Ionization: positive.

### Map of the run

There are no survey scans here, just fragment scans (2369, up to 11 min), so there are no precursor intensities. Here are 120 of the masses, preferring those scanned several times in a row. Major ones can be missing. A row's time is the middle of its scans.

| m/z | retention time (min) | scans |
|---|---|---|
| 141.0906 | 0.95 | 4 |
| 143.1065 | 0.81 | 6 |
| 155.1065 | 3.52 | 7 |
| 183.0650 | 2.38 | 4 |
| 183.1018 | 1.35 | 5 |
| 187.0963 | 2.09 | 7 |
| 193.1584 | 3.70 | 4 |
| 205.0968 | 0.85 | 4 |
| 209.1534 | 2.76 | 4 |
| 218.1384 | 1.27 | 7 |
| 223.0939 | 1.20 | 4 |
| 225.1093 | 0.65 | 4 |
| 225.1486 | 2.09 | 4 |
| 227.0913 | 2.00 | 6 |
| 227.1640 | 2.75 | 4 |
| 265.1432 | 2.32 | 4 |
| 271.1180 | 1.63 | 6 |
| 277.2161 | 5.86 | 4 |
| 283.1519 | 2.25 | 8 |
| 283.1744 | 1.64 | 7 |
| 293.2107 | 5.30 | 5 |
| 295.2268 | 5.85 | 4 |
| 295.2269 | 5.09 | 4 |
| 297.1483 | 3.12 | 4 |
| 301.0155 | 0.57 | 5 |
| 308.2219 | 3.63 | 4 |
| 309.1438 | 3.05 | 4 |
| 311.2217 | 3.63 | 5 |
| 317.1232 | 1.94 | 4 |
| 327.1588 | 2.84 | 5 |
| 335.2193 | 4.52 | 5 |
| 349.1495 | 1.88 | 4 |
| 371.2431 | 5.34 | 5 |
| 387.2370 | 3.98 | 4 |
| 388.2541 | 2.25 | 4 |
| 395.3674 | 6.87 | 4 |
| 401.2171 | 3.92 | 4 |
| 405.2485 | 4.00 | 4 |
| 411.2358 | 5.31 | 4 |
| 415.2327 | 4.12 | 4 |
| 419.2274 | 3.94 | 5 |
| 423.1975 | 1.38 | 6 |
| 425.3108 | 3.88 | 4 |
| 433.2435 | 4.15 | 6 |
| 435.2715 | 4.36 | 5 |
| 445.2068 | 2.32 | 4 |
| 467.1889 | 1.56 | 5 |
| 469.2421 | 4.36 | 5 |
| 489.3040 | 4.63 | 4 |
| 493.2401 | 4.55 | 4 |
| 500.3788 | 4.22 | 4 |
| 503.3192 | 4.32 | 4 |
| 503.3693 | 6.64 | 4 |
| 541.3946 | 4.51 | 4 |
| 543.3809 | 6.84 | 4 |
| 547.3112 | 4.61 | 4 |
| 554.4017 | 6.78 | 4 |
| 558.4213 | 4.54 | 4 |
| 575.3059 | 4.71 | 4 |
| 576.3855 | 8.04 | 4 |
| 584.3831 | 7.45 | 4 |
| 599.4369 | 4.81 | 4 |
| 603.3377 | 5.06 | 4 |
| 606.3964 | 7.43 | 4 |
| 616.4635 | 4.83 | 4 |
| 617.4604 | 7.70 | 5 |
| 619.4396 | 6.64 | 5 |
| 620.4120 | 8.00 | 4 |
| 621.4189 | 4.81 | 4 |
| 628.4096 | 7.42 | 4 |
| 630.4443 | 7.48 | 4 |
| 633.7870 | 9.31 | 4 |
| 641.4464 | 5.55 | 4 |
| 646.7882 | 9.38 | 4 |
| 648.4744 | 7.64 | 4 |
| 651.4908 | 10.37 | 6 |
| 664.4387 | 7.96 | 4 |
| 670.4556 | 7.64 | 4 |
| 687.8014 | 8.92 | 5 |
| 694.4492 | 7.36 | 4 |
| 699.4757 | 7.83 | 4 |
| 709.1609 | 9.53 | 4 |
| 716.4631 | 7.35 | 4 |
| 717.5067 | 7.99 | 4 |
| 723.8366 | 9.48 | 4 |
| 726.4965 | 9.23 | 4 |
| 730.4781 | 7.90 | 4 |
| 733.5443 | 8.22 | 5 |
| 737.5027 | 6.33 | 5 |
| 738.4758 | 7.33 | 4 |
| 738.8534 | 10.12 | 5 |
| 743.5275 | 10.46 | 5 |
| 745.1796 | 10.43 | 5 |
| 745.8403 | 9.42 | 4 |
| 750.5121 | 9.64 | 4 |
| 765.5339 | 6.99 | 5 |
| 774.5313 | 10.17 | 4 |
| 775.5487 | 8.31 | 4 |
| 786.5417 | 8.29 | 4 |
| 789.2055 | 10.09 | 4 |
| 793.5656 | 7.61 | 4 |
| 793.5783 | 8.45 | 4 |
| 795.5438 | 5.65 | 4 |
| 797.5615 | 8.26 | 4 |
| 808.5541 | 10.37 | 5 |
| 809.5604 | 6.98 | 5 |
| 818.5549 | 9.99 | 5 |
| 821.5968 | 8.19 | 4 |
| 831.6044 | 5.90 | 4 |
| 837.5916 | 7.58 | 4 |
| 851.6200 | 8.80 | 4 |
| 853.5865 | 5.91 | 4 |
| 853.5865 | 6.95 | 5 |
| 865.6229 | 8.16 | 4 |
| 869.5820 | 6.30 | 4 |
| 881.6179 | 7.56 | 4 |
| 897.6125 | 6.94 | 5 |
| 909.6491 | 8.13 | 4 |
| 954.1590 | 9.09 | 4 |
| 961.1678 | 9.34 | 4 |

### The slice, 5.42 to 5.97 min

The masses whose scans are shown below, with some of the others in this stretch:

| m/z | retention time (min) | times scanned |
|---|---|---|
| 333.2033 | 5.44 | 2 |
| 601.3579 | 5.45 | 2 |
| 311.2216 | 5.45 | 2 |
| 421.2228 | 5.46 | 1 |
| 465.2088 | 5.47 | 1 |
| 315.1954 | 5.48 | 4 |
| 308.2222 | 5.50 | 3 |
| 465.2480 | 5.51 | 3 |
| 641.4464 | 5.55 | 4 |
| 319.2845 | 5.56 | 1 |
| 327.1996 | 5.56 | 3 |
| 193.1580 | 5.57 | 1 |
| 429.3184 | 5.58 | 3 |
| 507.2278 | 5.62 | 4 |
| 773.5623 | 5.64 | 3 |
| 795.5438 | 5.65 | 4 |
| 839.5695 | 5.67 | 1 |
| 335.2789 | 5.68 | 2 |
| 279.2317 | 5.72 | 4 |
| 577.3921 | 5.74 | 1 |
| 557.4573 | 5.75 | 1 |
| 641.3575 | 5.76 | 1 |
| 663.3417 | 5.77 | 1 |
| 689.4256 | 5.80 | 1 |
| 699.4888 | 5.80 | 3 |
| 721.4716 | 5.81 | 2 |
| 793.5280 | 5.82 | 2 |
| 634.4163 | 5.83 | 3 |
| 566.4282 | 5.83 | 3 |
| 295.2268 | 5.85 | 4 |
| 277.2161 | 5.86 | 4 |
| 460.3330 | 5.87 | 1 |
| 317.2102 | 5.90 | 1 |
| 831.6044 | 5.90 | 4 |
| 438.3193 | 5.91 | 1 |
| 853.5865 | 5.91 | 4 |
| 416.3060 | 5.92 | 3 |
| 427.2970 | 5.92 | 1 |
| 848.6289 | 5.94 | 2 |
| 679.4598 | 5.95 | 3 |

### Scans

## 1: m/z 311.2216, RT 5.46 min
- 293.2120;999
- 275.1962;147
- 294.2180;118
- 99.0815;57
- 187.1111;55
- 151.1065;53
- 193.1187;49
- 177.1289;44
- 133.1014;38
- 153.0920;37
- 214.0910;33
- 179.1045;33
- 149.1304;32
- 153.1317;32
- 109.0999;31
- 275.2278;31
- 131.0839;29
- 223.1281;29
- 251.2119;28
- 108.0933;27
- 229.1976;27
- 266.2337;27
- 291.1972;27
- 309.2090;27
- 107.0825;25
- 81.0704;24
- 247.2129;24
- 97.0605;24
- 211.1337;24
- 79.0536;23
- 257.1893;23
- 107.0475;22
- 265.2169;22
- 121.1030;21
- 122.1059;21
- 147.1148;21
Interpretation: Ion C18H31O4+, likely [M+H]+ of C18H30O4; structure open.
Annotated peaks: 293.2120: C18H29O3+ (H2O lost)

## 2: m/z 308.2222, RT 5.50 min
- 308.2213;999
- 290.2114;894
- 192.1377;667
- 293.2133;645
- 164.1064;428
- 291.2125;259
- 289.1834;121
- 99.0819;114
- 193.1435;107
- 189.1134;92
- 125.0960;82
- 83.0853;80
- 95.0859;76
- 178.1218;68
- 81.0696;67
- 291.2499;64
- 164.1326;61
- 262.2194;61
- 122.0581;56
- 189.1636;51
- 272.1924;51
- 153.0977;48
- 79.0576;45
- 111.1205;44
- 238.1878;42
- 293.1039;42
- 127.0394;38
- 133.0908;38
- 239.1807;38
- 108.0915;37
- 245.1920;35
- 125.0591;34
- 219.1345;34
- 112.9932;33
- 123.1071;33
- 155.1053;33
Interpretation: The ion is C18H30NO3+.
Annotated peaks: 81.0696: C6H9+; 83.0853: C6H11+; 95.0859: C7H11+; 125.0960: C8H13O+; 127.0394: C6H7O3+; 164.1064: C10H14NO+; 178.1218: C11H16NO+; 189.1636: C14H21+; 192.1377: C12H18NO+; 290.2114: C18H28NO2+ (H2O lost); 308.2213: C18H30NO3+ precursor

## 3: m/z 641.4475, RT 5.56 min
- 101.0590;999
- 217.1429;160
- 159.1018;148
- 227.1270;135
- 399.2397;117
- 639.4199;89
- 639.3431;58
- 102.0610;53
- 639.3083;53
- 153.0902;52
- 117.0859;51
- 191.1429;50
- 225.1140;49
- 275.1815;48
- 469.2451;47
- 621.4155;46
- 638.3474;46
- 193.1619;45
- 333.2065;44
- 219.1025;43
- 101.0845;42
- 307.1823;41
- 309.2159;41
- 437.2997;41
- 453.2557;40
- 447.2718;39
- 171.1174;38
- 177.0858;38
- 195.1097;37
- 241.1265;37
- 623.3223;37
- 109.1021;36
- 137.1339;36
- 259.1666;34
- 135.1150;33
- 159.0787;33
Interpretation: The ion is C32H65O12+.
Annotated peaks: 101.0590: C5H9O2+; 153.0902: C9H13O2+; 159.1018: C8H15O3+; 191.1429: C13H19O+; 217.1429: C11H21O4+; 227.1270: C12H19O4+; 333.2065: C20H29O4+

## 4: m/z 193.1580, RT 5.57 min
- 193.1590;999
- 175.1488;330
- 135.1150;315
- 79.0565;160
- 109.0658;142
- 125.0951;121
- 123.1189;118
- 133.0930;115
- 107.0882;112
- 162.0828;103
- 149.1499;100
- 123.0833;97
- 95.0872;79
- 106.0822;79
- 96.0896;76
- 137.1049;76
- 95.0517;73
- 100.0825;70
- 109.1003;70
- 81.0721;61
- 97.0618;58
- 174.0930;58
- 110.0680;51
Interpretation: The ion is C13H21O+.

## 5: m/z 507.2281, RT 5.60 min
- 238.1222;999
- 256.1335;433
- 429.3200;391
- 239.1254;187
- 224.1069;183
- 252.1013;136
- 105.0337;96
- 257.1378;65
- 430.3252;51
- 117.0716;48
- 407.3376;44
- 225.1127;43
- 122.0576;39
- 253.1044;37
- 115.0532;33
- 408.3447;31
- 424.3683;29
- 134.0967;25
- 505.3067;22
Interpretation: [M+H]+ of Asperphenamate (C32H30N2O4); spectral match. O=C(NC(COC(=O)C(Cc1ccccc1)NC(=O)c1ccccc1)Cc1ccccc1)c1ccccc1 Isomers are not excluded. Class: Organic acids and derivatives / Carboxylic acids and derivatives.
Annotated peaks: 105.0337: C7H5O+ benzoyl; 115.0532: C9H7+; 134.0967: C9H12N+; 224.1069: C15H14NO+ (piece *C(Cc1ccccc1)NC(=O)c1ccccc1); 238.1222: C16H16NO+ (piece *CC(Cc1ccccc1)NC(=O)c1ccccc1); 252.1013: C16H14NO2+; 256.1335: C16H18NO2+

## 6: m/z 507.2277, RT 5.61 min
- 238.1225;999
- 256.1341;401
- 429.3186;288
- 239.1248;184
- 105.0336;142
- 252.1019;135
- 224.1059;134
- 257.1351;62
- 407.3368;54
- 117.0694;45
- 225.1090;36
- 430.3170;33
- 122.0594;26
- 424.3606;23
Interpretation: Asperphenamate, C32H30N2O4, [M+H]+, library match (level 2). SMILES O=C(NC(COC(=O)C(Cc1ccccc1)NC(=O)c1ccccc1)Cc1ccccc1)c1ccccc1 Regioisomers cannot be ruled out by MS2. Compound class: Carboxylic acids and derivatives.
Annotated peaks: 105.0336: C7H5O+ benzoyl; 117.0694: C9H9+; 122.0594: C7H8NO+ (piece *NC(=O)c1ccccc1); 224.1059: C15H14NO+ (piece *C(Cc1ccccc1)NC(=O)c1ccccc1); 238.1225: C16H16NO+ (piece *CC(Cc1ccccc1)NC(=O)c1ccccc1); 252.1019: C16H14NO2+; 256.1341: C16H18NO2+

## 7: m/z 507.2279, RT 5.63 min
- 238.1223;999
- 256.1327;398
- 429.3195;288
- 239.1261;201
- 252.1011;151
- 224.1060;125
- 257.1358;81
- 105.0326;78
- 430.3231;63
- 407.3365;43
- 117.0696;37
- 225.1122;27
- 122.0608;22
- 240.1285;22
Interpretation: Neutral formula C32H30N2O4 ([M+H]+); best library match Asperphenamate, SMILES O=C(NC(COC(=O)C(Cc1ccccc1)NC(=O)c1ccccc1)Cc1ccccc1)c1ccccc1. Belongs to Organic acids and derivatives / Carboxylic acids and derivatives.
Annotated peaks: 105.0326: C7H5O+ benzoyl; 117.0696: C9H9+; 122.0608: C7H8NO+ (piece *NC(=O)c1ccccc1); 224.1060: C15H14NO+ (piece *C(Cc1ccccc1)NC(=O)c1ccccc1); 238.1223: C16H16NO+ (piece *CC(Cc1ccccc1)NC(=O)c1ccccc1); 252.1011: C16H14NO2+; 256.1327: C16H18NO2+

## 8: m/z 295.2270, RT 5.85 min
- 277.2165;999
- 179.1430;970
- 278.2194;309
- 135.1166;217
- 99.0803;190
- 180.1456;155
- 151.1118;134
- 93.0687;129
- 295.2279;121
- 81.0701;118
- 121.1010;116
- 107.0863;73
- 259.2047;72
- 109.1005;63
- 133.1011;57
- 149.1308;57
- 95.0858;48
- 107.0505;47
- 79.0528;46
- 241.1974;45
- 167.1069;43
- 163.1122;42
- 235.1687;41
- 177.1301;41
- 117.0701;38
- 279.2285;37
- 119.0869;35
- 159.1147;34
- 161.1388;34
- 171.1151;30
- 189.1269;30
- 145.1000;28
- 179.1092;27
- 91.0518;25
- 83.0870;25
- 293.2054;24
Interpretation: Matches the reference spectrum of FA 18:3;O: C18H30O3, ion [M+H]+. The places of the oxygens and of any double bond are not determined. (fatty acid).
Annotated peaks: 81.0701: C6H9+; 95.0858: C7H11+; 99.0803: C6H11O+; 107.0863: C8H11+; 109.1005: C8H13+; 117.0701: C9H9+; 121.1010: C9H13+; 133.1011: C10H13+; 135.1166: C10H15+; 145.1000: C11H13+; 151.1118: C10H15O+; 163.1122: C11H15O+; 167.1069: C10H15O2+; 179.1430: C12H19O+; 235.1687: C15H23O2+ (C3H8O lost); 259.2047: C18H27O+ (2 H2O lost); 277.2165: C18H29O2+ (H2O lost); 295.2279: C18H31O3+ precursor

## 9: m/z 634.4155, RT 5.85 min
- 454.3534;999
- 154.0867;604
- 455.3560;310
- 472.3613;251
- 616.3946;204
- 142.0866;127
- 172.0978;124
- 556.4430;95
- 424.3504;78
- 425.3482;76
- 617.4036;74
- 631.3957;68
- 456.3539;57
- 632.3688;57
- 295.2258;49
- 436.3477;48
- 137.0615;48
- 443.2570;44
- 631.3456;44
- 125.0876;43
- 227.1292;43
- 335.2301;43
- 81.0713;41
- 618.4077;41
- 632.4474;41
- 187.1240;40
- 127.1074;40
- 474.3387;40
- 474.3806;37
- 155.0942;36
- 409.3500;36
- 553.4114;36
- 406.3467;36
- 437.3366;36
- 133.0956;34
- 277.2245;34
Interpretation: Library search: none. Formula: undetermined. Neutral losses: C6H10O5 to 472.3613, C6H12O6 to 454.3534. Fragments with one fitting formula: 154.0867 C8H12NO2+, 142.0866 C7H12NO2+.

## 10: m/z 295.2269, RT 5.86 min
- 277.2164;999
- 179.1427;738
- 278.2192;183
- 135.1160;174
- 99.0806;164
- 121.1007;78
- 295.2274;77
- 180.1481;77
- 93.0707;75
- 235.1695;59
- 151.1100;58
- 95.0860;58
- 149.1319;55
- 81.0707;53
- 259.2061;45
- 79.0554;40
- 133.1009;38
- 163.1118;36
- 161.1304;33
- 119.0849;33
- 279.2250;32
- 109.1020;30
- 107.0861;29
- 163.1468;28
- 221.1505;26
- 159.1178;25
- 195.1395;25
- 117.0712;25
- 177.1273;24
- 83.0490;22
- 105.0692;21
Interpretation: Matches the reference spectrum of FA 18:3;O: C18H30O3, ion [M+H]+. Only the carbons, unsaturation and extra oxygens of the chain are known. Compound class: fatty acid.
Annotated peaks: 81.0707: C6H9+; 93.0707: C7H9+; 95.0860: C7H11+; 99.0806: C6H11O+; 105.0692: C8H9+; 107.0861: C8H11+; 109.1020: C8H13+; 119.0849: C9H11+; 121.1007: C9H13+; 133.1009: C10H13+; 135.1160: C10H15+; 149.1319: C11H17+; 163.1118: C11H15O+; 177.1273: C12H17O+; 179.1427: C12H19O+; 235.1695: C15H23O2+ (C3H8O lost); 259.2061: C18H27O+ (2 H2O lost); 277.2164: C18H29O2+ (H2O lost); 295.2274: C18H31O3+ precursor

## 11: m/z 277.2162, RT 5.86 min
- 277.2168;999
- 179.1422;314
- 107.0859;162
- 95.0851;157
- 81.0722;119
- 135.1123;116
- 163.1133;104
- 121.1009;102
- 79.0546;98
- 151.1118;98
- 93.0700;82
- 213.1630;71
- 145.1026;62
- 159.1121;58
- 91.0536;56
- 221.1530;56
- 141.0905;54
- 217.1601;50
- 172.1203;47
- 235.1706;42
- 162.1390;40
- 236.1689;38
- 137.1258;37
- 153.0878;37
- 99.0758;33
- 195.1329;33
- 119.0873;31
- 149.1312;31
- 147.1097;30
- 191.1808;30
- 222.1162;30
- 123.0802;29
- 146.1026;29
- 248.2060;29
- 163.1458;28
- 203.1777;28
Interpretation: Appears at about the same time as scan 8, and the two masses fit one molecule, C18H30O3, as [M+H]+ there and [M+H-H2O]+ here. The ion is then C18H29O2+.
Annotated peaks: 79.0546: C6H7+; 91.0536: C7H7+; 93.0700: C7H9+; 95.0851: C7H11+; 107.0859: C8H11+; 121.1009: C9H13+; 123.0802: C8H11O+; 141.0905: C8H13O2+; 151.1118: C10H15O+; 179.1422: C12H19O+ (C6H10O lost); 213.1630: C16H21+; 221.1530: C14H21O2+ (C4H8 lost); 277.2168: C18H29O2+ precursor

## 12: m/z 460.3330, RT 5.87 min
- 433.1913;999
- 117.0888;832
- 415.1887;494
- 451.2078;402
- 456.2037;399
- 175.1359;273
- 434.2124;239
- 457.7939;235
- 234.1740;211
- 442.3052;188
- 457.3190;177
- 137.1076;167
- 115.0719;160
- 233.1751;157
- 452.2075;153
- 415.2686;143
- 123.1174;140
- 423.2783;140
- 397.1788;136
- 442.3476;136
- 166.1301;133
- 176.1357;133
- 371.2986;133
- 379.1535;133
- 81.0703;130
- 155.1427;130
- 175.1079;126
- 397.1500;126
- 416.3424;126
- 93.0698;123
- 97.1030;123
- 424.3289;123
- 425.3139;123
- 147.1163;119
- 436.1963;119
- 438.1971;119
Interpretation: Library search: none. Formula: undetermined. Neutral losses: CO2 to 416.3424. Fragments with one fitting formula: 155.1427 C10H19O+, 147.1163 C11H15+, 137.1076 C8H13N2+, 123.1174 C9H15+, 93.0698 C7H9+, 81.0703 C6H9+.

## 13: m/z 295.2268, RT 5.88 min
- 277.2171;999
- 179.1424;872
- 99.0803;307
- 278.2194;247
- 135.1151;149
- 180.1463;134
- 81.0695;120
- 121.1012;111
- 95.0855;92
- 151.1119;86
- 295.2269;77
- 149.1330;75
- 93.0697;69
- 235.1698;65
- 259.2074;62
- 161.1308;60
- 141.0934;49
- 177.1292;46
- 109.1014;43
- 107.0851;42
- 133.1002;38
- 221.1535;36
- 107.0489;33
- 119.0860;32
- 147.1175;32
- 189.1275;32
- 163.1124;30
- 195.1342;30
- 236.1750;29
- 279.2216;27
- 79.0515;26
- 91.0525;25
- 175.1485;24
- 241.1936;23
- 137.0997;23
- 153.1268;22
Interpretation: [M+H]+ of FA 18:3;O, C18H30O3; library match, given at the level the spectrum supports. Belongs to fatty acid.
Annotated peaks: 81.0695: C6H9+; 93.0697: C7H9+; 95.0855: C7H11+; 99.0803: C6H11O+; 107.0489: C7H7O+; 107.0851: C8H11+; 109.1014: C8H13+; 119.0860: C9H11+; 121.1012: C9H13+; 133.1002: C10H13+; 147.1175: C11H15+; 149.1330: C11H17+; 151.1119: C10H15O+; 153.1268: C10H17O+; 163.1124: C11H15O+; 179.1424: C12H19O+; 221.1535: C14H21O2+ (C4H10O lost); 235.1698: C15H23O2+ (C3H8O lost); 277.2171: C18H29O2+ (H2O lost); 295.2269: C18H31O3+ precursor

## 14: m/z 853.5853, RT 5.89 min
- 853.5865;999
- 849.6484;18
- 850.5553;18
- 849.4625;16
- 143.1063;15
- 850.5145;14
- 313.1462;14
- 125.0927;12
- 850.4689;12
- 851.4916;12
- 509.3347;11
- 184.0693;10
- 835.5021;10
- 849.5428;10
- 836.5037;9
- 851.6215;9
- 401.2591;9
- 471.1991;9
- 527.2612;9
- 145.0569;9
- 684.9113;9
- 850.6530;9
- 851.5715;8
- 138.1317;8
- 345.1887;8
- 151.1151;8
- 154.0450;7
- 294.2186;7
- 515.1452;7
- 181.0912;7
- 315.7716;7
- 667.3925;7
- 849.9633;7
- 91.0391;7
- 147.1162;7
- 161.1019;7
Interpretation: Tentative composition C42H86NaO15+. This ion alone may not settle the call.

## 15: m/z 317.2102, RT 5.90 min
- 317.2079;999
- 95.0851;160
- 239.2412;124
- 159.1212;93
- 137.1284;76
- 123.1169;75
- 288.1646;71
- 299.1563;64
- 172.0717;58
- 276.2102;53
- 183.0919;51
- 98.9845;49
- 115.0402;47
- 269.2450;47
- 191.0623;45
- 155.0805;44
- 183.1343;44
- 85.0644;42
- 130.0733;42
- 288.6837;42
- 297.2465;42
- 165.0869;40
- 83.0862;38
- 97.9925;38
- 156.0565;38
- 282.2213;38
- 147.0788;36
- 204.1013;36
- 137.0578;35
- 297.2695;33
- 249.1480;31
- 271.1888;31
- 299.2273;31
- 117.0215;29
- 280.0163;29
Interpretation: Tentative composition C18H30NaO3+. This scan alone may not settle the call.

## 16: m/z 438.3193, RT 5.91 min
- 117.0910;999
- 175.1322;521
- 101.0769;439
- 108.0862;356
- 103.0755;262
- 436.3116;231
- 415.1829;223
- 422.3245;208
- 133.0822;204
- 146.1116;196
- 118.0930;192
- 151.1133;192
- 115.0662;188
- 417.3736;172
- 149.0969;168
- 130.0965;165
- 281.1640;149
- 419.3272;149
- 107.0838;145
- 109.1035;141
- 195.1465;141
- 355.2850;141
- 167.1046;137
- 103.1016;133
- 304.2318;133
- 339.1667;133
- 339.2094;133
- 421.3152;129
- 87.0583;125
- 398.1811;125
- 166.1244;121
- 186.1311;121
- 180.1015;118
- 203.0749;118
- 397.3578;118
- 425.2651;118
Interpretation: Tentative composition C25H44NO5+. This scan alone may not settle the call.

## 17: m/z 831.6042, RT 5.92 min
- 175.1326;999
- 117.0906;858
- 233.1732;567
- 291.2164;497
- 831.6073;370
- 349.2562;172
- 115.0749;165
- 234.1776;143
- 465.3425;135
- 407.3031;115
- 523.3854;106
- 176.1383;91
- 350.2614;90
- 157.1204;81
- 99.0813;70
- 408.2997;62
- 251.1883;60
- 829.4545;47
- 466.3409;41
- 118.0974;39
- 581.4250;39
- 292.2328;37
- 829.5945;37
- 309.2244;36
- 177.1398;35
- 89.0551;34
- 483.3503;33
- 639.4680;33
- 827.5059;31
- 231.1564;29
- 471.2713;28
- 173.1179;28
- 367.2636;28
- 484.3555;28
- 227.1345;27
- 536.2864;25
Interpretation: [M+H]+ of C42H86O15, probably CC(O)COC(C)COC(C)COC(C)COC(C)COC(C)COC(C)COC(C)COC(C)COC(C)COC(C)COC(C)COC(C)COC(C)CO. Class: Organooxygen compounds.
Possible structures for C42H86O15 [M+H]+ (probability): CC(O)COC(C)COC(C)COC(C)COC(C)COC(C)COC(C)COC(C)COC(C)COC(C)COC(C)COC(C)COC(C)COC(C)CO (0.75); not listed (0.25)
Annotated peaks: 115.0749: C6H11O2+; 117.0906: C6H13O2+; 175.1326: C9H19O3+; 291.2164: C15H31O5+; 465.3425: C24H49O8+; 523.3854: C27H55O9+; 831.6073: C42H87O15+ precursor

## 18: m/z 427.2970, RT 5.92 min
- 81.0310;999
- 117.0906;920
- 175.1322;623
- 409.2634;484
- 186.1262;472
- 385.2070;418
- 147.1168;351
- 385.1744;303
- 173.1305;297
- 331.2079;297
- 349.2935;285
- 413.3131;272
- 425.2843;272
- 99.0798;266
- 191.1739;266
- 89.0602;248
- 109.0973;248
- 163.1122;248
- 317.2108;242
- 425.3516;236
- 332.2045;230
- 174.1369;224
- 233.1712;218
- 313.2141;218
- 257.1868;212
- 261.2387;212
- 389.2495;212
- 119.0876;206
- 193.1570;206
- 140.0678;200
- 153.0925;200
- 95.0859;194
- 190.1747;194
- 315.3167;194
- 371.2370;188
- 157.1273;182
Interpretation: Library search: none. Formula: undetermined. Fragments with one fitting formula: 163.1122 C11H15O+, 147.1168 C11H15+, 95.0859 C7H11+, 89.0602 C4H9O2+. Possible markers: 89.0602 (polyethylene glycol unit).

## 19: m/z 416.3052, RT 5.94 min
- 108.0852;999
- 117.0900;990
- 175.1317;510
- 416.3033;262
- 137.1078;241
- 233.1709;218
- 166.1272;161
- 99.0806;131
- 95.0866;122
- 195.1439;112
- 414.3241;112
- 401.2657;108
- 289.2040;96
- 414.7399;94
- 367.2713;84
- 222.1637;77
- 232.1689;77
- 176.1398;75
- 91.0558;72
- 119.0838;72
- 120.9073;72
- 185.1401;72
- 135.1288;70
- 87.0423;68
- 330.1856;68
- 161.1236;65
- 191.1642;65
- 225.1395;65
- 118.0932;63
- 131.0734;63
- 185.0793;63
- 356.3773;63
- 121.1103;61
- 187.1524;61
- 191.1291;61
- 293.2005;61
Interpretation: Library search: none. Formula: undetermined. Fragments with one fitting formula: 137.1078 C8H13N2+, 99.0806 C6H11O+.

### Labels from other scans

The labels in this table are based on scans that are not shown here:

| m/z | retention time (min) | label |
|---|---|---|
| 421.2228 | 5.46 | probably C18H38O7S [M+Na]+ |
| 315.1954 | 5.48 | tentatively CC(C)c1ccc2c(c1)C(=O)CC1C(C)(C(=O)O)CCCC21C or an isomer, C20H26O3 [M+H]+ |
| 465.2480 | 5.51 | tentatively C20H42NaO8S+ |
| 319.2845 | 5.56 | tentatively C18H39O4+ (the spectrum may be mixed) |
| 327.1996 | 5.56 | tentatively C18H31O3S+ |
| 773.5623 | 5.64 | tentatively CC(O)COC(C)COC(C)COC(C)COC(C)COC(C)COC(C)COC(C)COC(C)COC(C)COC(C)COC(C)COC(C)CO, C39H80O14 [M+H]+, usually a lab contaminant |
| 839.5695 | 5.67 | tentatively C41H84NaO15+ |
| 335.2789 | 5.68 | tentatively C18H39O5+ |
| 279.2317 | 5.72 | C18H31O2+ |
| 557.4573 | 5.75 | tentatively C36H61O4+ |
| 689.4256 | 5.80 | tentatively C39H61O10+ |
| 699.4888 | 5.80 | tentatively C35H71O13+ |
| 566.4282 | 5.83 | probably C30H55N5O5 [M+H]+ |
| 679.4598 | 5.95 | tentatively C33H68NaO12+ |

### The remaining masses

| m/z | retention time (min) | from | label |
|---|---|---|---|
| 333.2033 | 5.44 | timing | probably [M+Na]+ of the molecule that gives 311.2216 (C18H30O4) |
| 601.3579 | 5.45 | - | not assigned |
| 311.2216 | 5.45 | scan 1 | probably C18H30O4 [M+H]+ |
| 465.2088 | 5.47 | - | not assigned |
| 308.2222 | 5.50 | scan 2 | C18H30NO3+ |
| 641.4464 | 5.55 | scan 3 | C32H65O12+ |
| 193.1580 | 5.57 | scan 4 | probably C13H21O+ |
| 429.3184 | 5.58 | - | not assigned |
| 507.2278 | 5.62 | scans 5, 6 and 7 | putatively Asperphenamate, C32H30N2O4 [M+H]+ |
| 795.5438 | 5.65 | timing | probably [M+Na]+ of the molecule that gives 773.5623 (C39H80O14), usually a lab contaminant |
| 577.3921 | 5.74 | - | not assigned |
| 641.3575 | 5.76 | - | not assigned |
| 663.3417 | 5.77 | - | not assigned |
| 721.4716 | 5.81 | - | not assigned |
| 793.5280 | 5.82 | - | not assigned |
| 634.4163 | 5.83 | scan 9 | not assigned |
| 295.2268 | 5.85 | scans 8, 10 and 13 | putatively FA 18:3;O, C18H30O3 [M+H]+ |
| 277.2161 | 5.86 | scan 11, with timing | probably [M+H-H2O]+ of the molecule that gives 295.2268 (putatively FA 18:3;O) |
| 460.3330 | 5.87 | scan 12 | not assigned |
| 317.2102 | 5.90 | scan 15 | tentatively C18H30NaO3+ |
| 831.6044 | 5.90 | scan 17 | likely CC(O)COC(C)COC(C)COC(C)COC(C)COC(C)COC(C)COC(C)COC(C)COC(C)COC(C)COC(C)COC(C)COC(C)CO, C42H86O15 [M+H]+, usually a lab contaminant |
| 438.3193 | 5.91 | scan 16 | tentatively C25H44NO5+ |
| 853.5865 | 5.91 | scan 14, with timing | probably [M+Na]+ of the molecule that gives 831.6044 (C42H86O15), usually a lab contaminant |
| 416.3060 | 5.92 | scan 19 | not assigned |
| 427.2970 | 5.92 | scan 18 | not assigned |
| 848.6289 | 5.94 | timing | probably [M+NH4]+ of the molecule that gives 831.6044 (C42H86O15), usually a lab contaminant |

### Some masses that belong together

- At 5.45 min, 2 masses probably come from one molecule, C18H30O4: 311.2216 [M+H]+ and 333.2033 [M+Na]+.
- At 5.64 min, 2 masses probably come from one molecule, tentatively CC(O)COC(C)COC(C)COC(C)COC(C)COC(C)COC(C)COC(C)COC(C)COC(C)COC(C)COC(C)COC(C)CO (C39H80O14), usually a lab contaminant: 773.5623 [M+H]+ and 795.5438 [M+Na]+.
- At 5.85 min, 2 masses probably come from one molecule, putatively FA 18:3;O (C18H30O3): 295.2268 [M+H]+ and 277.2161 [M+H-H2O]+.
- At 5.90 min, 3 masses probably come from one molecule, likely CC(O)COC(C)COC(C)COC(C)COC(C)COC(C)COC(C)COC(C)COC(C)COC(C)COC(C)COC(C)COC(C)COC(C)CO (C42H86O15), usually a lab contaminant: 831.6044 [M+H]+, 853.5865 [M+Na]+ and 848.6289 [M+NH4]+.